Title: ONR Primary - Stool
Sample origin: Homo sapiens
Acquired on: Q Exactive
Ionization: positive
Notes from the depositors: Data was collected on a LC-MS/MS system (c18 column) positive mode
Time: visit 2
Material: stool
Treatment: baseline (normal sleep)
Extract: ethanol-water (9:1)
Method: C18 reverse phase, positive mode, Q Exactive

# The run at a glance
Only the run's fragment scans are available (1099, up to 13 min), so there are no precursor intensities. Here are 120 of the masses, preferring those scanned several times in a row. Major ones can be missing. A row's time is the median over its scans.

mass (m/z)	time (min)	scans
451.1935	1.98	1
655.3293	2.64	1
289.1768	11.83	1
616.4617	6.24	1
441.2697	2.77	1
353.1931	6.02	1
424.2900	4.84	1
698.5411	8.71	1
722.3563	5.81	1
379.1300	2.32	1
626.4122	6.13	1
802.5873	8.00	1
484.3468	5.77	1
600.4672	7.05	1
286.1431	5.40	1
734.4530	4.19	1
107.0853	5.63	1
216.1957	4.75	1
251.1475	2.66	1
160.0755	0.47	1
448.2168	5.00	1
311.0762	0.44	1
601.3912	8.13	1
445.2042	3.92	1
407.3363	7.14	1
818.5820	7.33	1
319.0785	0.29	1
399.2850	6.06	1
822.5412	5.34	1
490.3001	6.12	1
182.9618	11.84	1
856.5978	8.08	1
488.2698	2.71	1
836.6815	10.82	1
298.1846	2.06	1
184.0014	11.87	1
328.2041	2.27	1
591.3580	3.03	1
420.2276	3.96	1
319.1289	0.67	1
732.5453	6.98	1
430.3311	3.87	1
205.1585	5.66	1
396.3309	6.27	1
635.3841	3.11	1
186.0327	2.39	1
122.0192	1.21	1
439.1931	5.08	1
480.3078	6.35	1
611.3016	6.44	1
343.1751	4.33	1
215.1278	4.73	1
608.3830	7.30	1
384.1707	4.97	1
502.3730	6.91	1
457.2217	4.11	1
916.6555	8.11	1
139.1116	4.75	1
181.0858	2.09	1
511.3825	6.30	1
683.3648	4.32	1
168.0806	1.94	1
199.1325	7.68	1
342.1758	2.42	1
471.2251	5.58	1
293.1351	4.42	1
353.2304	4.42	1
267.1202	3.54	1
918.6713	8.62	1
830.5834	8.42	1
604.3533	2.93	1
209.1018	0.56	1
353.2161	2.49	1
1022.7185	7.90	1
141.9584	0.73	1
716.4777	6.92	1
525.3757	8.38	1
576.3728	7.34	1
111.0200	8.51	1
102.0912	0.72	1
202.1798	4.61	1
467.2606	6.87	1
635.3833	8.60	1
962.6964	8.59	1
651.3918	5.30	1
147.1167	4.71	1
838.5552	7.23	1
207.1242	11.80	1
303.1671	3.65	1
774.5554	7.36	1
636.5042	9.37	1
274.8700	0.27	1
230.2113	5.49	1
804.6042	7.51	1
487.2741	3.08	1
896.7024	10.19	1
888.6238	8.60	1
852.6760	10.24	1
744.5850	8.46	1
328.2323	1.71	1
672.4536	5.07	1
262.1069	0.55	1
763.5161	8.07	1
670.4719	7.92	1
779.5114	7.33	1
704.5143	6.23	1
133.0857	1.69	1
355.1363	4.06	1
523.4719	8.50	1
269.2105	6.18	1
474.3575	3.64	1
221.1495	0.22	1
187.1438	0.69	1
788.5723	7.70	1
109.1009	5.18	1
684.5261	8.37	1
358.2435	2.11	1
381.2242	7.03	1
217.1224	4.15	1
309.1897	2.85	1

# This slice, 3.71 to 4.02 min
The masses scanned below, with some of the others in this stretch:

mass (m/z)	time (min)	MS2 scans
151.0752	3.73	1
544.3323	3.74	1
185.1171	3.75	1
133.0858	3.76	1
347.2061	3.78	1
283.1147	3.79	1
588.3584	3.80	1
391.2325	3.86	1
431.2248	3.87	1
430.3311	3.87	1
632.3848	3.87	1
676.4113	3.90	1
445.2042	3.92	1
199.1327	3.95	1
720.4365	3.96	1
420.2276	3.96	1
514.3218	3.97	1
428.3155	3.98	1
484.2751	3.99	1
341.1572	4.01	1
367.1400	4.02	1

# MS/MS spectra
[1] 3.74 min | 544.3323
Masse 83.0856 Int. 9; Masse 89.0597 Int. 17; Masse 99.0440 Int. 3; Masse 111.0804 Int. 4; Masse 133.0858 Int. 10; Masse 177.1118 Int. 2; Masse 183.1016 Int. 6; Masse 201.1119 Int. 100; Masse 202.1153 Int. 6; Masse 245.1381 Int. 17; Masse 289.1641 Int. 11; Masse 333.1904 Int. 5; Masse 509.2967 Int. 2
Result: [M+NH4]+ of C24H46O12; best candidate, uncertain: O=C(CCCCCCC(=O)OCCOCCOCCOCCO)OCCOCCOCCOCCO. (p = 0.62).
Structure candidates for C24H46O12 [M+NH4]+, most likely first: O=C(CCCCCCC(=O)OCCOCCOCCOCCO)OCCOCCOCCOCCO 0.62 | other 0.38
Peak formulas, by exact mass: 83.0856 C6H11+ | 89.0597 C4H9O2+ | 111.0804 C7H11O+ | 183.1016 C10H15O3+ | 201.1119 C10H17O4+ | 245.1381 C12H21O5+ | 289.1641 C14H25O6+

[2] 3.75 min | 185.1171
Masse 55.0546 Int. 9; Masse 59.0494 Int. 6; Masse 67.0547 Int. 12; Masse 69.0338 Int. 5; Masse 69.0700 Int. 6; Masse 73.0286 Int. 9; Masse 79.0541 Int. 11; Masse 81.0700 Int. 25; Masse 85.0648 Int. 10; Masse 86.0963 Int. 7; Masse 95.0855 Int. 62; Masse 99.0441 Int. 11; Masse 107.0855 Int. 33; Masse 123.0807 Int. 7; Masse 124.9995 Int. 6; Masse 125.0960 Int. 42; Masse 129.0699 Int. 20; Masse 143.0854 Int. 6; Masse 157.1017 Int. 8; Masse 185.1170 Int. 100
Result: Mass differences fit C2H4O2 to 125.0960. By mass alone: 125.0960 C8H13O+, 123.0807 C8H11O+, 107.0855 C8H11+, 99.0441 C5H7O2+, 95.0855 C7H11+, 85.0648 C5H9O+, 81.0700 C6H9+, 79.0541 C6H7+, 73.0286 C3H5O2+, 69.0700 C5H9+, 69.0338 C4H5O+, 67.0547 C5H7+, 59.0494 C3H7O+, 55.0546 C4H7+.

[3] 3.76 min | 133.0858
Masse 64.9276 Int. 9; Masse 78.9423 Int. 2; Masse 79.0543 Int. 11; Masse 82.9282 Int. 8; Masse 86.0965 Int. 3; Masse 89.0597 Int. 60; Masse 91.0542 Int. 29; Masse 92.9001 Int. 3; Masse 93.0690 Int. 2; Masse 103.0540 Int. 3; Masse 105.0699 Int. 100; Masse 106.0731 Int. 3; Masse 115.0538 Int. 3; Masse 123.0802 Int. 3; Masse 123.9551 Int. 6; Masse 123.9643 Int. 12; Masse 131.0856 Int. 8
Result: Ion formula probably C6H13O3+. May be an in-source fragment.

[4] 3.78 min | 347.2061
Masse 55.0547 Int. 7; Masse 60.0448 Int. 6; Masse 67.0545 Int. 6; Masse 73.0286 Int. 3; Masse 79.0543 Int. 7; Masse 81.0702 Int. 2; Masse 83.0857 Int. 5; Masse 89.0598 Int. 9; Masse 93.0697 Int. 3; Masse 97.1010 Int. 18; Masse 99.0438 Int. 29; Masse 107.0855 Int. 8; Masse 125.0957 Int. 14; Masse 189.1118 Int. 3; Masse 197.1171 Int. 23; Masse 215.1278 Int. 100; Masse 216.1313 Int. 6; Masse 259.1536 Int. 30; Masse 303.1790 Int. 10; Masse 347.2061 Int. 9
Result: Ion C17H31O7+, likely [M+H]+ of C17H30O7; structure open. (p = 0.86).
Structure candidates, most likely first: 1,4,7,10,13-pentaoxacyclodocosane-14,22-dione, O=C1CCCCCCCC(=O)OCCOCCOCCOCCO1 as [M+H]+ 0.48 | bis[2-(2-hydroxyethoxy)ethyl] nonanedioate, O=C(CCCCCCCC(=O)OCCOCCO)OCCOCCO as [M+H-H2O]+ 0.10 | other 0.42
Peak formulas, by exact mass: 55.0547 C4H7+ | 67.0545 C5H7+ | 79.0543 C6H7+ | 83.0857 C6H11+ | 89.0598 C4H9O2+ | 97.1010 C7H13+ | 99.0438 C5H7O2+ | 107.0855 C8H11+ | 125.0957 C8H13O+ | 197.1171 C11H17O3+ | 215.1278 C11H19O4+ | 259.1536 C13H23O5+ | 303.1790 C15H27O6+ | 347.2061 C17H31O7+ precursor

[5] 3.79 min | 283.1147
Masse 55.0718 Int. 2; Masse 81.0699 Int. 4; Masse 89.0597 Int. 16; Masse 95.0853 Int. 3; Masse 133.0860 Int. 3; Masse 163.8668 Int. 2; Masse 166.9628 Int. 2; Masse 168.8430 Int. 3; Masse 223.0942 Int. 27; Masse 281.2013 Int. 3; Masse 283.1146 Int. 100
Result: Ion formula C12H20NaO6+; adduct and structure open. (p = 0.96).
Structure candidates for C12H20O6 [M+Na]+, most likely first: CCC1OCC2OC3OC(CC)OC3C(O)C2O1 0.16 | 4,5-diacetyloxyhexyl acetate, CC(=O)OCCCC(OC(C)=O)C(C)OC(C)=O 0.07 | (3-acetyloxy-4-hydroxy-5,6-dimethyloxan-2-yl)methyl acetate, CC(=O)OCC1OC(C)C(C)C(O)C1OC(C)=O 0.06 | 2,2-bis(acetyloxymethyl)butyl acetate, CCC(COC(C)=O)(COC(C)=O)COC(C)=O 0.04 | other 0.67
Peak formulas, by exact mass: 81.0699 C6H9+ | 89.0597 C4H9O2+ | 95.0853 C7H11+ | 223.0942 C10H16NaO4+ | 283.1146 C12H20NaO6+ precursor

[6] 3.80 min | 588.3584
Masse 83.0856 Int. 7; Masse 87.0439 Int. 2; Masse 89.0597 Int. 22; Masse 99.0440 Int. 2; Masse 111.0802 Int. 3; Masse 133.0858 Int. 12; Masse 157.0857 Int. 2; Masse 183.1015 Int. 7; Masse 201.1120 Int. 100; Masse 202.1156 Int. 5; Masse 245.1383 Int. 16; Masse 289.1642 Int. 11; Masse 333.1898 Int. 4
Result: Ion C26H54NO13+, likely [M+NH4]+ of C26H50O13; structure open. (p = 0.99). Likely class: Fatty Acyls.
Structure candidates for C26H50O13 [M+NH4]+, most likely first: O=C(CCCCCCC(=O)OCCOCCOCCOCCOCCO)OCCOCCOCCOCCO (in silico) 0.19 | other 0.81
Peak formulas, by exact mass: 83.0856 C6H11+ | 89.0597 C4H9O2+ | 183.1015 C10H15O3+ | 201.1120 C10H17O4+ | 245.1383 C12H21O5+ | 289.1642 C14H25O6+

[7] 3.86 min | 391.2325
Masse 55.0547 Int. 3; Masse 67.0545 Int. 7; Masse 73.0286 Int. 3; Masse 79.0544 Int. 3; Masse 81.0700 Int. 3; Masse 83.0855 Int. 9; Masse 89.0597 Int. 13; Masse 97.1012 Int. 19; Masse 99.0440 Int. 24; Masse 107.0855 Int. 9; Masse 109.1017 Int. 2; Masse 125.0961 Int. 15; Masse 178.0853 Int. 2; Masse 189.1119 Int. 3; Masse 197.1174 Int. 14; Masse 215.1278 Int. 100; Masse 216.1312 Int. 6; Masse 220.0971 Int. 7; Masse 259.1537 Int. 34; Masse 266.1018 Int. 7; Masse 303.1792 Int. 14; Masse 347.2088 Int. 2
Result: Ion C19H35O8+, likely [M+H]+ of C19H34O8; structure open. (p = 0.80).
Structure candidates for C19H34O8 [M+H]+, most likely first: O=C1CCCCCCCC(=O)OCCOCCOCCOCCOCCO1 (in silico) 0.19 | other 0.81
Peak formulas, by exact mass: 67.0545 C5H7+ | 83.0855 C6H11+ | 89.0597 C4H9O2+ | 97.1012 C7H13+ | 99.0440 C5H7O2+ | 107.0855 C8H11+ | 125.0961 C8H13O+ | 197.1174 C11H17O3+ | 215.1278 C11H19O4+ | 259.1537 C13H23O5+ | 303.1792 C15H27O6+

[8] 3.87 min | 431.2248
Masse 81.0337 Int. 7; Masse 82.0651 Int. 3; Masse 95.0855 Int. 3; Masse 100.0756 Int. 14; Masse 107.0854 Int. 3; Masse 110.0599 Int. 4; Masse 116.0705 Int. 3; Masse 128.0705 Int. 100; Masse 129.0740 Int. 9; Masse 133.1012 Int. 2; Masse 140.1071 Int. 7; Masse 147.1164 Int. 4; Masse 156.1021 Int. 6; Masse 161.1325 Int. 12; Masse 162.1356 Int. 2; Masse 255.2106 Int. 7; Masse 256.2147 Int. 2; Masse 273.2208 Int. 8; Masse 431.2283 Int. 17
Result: Ion formula probably C17H31N6O7+. The call may need more than this one scan. (p = 0.72).
Peak formulas, by exact mass: 81.0337 C5H5O+ | 100.0756 C5H10NO+ | 128.0705 C6H10NO2+ | 140.1071 C8H14NO+ | 156.1021 C8H14NO2+ | 161.1325 C12H17+ | 431.2283 C17H31N6O7+ precursor

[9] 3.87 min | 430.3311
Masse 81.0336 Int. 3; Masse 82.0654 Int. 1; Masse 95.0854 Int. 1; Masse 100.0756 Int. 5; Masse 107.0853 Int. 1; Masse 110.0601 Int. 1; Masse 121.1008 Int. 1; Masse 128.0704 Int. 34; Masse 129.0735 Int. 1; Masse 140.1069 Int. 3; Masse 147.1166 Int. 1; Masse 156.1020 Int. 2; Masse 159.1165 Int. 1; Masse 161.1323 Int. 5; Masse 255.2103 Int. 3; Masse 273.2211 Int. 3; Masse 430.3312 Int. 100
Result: Ion formula C27H44NO3+; adduct and structure open. (p = 1.00).
Peak formulas, by exact mass: 81.0336 C5H5O+ | 100.0756 C5H10NO+ | 128.0704 C6H10NO2+ | 140.1069 C8H14NO+ | 156.1020 C8H14NO2+ | 161.1323 C12H17+ | 255.2103 C19H27+ | 273.2211 C19H29O+ | 430.3312 C27H44NO3+ precursor

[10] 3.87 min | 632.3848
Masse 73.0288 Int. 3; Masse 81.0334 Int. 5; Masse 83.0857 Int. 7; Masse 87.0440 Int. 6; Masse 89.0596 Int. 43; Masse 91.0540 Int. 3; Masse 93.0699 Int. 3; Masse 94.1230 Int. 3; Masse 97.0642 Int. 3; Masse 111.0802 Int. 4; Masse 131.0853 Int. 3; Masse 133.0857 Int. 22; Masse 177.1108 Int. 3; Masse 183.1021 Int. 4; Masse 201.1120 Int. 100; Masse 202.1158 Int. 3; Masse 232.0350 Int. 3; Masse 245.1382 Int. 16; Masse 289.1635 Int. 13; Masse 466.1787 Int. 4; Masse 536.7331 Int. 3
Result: Ion C28H58NO14+, likely [M+NH4]+ of C28H54O14; structure open. (p = 0.97).
Structure candidates for C28H54O14 [M+NH4]+, most likely first: O=C(CCCCCCC(=O)OCCOCCOCCOCCOCCO)OCCOCCOCCOCCOCCO (in silico) 0.13 | O=C(O)CCCCCCC(=O)OCCOCCOCCOCCOCCOCCOCCOCCOCCOCCO (in silico) 0.06 | other 0.81
Peak formulas, by exact mass: 81.0334 C5H5O+ | 83.0857 C6H11+ | 87.0440 C4H7O2+ | 89.0596 C4H9O2+ | 183.1021 C10H15O3+ | 201.1120 C10H17O4+ | 245.1382 C12H21O5+ | 289.1635 C14H25O6+

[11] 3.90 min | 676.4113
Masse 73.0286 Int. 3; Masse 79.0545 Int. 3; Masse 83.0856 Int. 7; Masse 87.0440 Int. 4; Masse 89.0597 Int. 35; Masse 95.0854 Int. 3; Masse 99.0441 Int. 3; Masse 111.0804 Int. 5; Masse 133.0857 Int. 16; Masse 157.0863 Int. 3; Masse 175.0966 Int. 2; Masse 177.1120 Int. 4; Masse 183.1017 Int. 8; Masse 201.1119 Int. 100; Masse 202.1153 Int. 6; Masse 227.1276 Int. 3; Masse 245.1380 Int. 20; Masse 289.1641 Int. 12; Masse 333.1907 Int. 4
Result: Ion C30H62NO15+, likely [M+NH4]+ of C30H58O15; structure open. (p = 0.92).
Structure candidates for C30H58O15 [M+NH4]+, most likely first: O=C(O)CCCCCCC(=O)OCCOCCOCCOCCOCCOCCOCCOCCOCCOCCOCCO (in silico) 0.07 | O=C(CCCCCCC(=O)OCCOCCOCCOCCOCCOCCO)OCCOCCOCCOCCOCCO (in silico) 0.04 | other 0.89
Peak formulas, by exact mass: 83.0856 C6H11+ | 89.0597 C4H9O2+ | 111.0804 C7H11O+ | 183.1017 C10H15O3+ | 201.1119 C10H17O4+ | 245.1380 C12H21O5+ | 289.1641 C14H25O6+ | 333.1907 C16H29O7+

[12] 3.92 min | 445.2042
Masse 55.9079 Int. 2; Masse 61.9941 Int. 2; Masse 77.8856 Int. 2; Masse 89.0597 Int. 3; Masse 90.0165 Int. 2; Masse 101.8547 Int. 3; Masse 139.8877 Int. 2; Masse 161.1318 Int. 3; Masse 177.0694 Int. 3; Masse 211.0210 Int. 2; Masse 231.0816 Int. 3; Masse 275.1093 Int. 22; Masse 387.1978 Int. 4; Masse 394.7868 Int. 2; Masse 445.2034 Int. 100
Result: By mass alone: 161.1318 C12H17+, 89.0597 C4H9O2+. Candidate ion formulas, none certain: C19H34NaO10+ 0.16; C25H33O5S+ 0.10.

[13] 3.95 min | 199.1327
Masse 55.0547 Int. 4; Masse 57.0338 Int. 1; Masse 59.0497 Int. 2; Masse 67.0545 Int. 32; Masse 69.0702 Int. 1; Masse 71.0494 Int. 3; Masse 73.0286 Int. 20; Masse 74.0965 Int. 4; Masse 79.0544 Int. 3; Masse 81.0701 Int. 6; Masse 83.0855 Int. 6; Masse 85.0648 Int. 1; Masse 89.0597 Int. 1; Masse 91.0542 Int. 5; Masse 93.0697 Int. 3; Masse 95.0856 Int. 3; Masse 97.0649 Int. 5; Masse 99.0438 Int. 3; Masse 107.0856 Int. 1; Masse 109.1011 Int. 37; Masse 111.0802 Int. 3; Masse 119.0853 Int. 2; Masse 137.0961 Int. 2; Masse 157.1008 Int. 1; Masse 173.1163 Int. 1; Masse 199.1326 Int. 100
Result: Ion formula C11H19O3+; adduct and structure open. (p = 0.97).
Peak formulas, by exact mass: 55.0547 C4H7+ | 59.0497 C3H7O+ | 67.0545 C5H7+ | 71.0494 C4H7O+ | 73.0286 C3H5O2+ | 79.0544 C6H7+ | 81.0701 C6H9+ | 83.0855 C6H11+ | 91.0542 C7H7+ | 93.0697 C7H9+ | 95.0856 C7H11+ | 97.0649 C6H9O+ | 99.0438 C5H7O2+ | 109.1011 C8H13+ | 111.0802 C7H11O+ | 119.0853 C9H11+ | 137.0961 C9H13O+ | 199.1326 C11H19O3+ precursor

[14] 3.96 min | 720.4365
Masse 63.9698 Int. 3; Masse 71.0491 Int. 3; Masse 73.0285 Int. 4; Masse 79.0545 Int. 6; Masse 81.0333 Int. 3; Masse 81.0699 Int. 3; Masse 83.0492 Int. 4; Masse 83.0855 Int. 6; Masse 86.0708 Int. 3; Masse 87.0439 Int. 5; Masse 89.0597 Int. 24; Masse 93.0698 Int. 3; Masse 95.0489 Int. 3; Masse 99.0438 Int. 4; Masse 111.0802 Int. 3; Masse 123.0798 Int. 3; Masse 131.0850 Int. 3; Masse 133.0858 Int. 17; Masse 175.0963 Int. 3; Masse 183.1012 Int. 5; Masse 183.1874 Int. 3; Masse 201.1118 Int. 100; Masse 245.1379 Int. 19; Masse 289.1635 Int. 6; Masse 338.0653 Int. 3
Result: Ion C32H66NO16+, likely [M+NH4]+ of C32H62O16; structure open. (p = 0.88).
Structure candidates for C32H62O16 [M+NH4]+, most likely first: O=C(CCCCCCC(=O)OCCOCCOCCOCCOCCOCCO)OCCOCCOCCOCCOCCOCCO (in silico) 0.08 | O=C(O)CCCCCCC(=O)OCCOCCOCCOCCOCCOCCOCCOCCOCCOCCOCCOCCO (in silico) 0.08 | other 0.84
Peak formulas, by exact mass: 79.0545 C6H7+ | 83.0492 C5H7O+ | 83.0855 C6H11+ | 87.0439 C4H7O2+ | 89.0597 C4H9O2+ | 183.1012 C10H15O3+ | 201.1118 C10H17O4+ | 245.1379 C12H21O5+ | 289.1635 C14H25O6+

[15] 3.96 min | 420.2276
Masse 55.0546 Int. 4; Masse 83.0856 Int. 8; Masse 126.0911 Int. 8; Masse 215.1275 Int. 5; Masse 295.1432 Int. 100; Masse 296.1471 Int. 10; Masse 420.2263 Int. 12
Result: Ion C25H30N3O3+, likely [M+H]+ of C25H29N3O3; structure open. (p = 0.70).
Peak formulas, by exact mass: 55.0546 C4H7+ | 83.0856 C6H11+ | 126.0911 C7H12NO+ | 295.1432 C18H19N2O2+ | 420.2263 C25H30N3O3+ precursor

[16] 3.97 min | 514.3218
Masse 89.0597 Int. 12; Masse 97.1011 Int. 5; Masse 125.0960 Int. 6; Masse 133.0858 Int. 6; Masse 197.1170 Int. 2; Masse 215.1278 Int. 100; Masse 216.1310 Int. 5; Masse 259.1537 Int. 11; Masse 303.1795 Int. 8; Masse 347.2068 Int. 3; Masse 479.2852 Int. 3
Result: Ion C23H48NO11+, likely [M+NH4]+ of C23H44O11; structure open. (p = 0.87).
Structure candidates for C23H44O11 [M+NH4]+, most likely first: O=C(O)CCCCCCCC(=O)OCCOCCOCCOCCOCCOCCOCCO (in silico) 0.15 | O=C(CCCCCCCC(=O)OCCOCCOCCOCCO)OCCOCCOCCO (in silico) 0.07 | other 0.78
Peak formulas, by exact mass: 89.0597 C4H9O2+ | 97.1011 C7H13+ | 125.0960 C8H13O+ | 215.1278 C11H19O4+ | 259.1537 C13H23O5+

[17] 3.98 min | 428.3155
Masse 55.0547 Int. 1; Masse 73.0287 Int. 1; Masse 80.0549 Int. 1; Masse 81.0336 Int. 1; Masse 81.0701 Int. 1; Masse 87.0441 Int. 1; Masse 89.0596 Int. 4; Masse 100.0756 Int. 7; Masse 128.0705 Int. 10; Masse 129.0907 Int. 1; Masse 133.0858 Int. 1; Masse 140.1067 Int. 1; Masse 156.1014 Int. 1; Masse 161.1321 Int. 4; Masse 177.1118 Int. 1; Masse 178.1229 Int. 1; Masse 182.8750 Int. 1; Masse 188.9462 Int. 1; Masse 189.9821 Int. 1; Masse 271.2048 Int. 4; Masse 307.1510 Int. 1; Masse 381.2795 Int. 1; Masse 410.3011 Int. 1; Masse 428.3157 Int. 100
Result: Ion C27H42NO3+, likely [M+H]+ of C27H41NO3; structure open. (p = 0.72).
Peak formulas, by exact mass: 55.0547 C4H7+ | 73.0287 C3H5O2+ | 81.0336 C5H5O+ | 81.0701 C6H9+ | 87.0441 C4H7O2+ | 100.0756 C5H10NO+ | 128.0705 C6H10NO2+ | 129.0907 C7H13O2+ | 140.1067 C8H14NO+ | 156.1014 C8H14NO2+ | 161.1321 C12H17+ | 178.1229 C11H16NO+ | 271.2048 C19H27O+ | 381.2795 C26H37O2+ | 428.3157 C27H42NO3+ precursor

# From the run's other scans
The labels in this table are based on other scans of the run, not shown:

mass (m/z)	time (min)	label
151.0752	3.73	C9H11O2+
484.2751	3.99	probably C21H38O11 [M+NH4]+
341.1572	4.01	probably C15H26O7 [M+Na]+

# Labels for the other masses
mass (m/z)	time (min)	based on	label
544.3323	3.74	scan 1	tentatively O=C(CCCCCCC(=O)OCCOCCOCCOCCO)OCCOCCOCCOCCO, C24H46O12 [M+NH4]+, usually a lab contaminant
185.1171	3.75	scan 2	no label
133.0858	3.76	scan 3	tentatively C6H13O3+
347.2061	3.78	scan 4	probably C17H30O7 [M+H]+, in a PEG-type series, so probably a contaminant
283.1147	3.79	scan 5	C12H20NaO6+
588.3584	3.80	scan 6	probably C26H50O13 [M+NH4]+, in a PEG-type series, so probably a contaminant
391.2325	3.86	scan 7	probably C19H34O8 [M+H]+, in a PEG-type series, so probably a contaminant
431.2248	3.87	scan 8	tentatively C17H31N6O7+
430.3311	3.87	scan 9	C27H44NO3+
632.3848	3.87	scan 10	probably C28H54O14 [M+NH4]+, in a PEG-type series, so probably a contaminant
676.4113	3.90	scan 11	probably C30H58O15 [M+NH4]+, in a PEG-type series, so probably a contaminant
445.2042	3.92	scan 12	no label
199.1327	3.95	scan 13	C11H19O3+
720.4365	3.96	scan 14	probably C32H62O16 [M+NH4]+, in a PEG-type series, so probably a contaminant
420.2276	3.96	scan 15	probably C25H29N3O3 [M+H]+
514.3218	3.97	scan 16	probably C23H44O11 [M+NH4]+
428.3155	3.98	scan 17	probably C27H41NO3 [M+H]+
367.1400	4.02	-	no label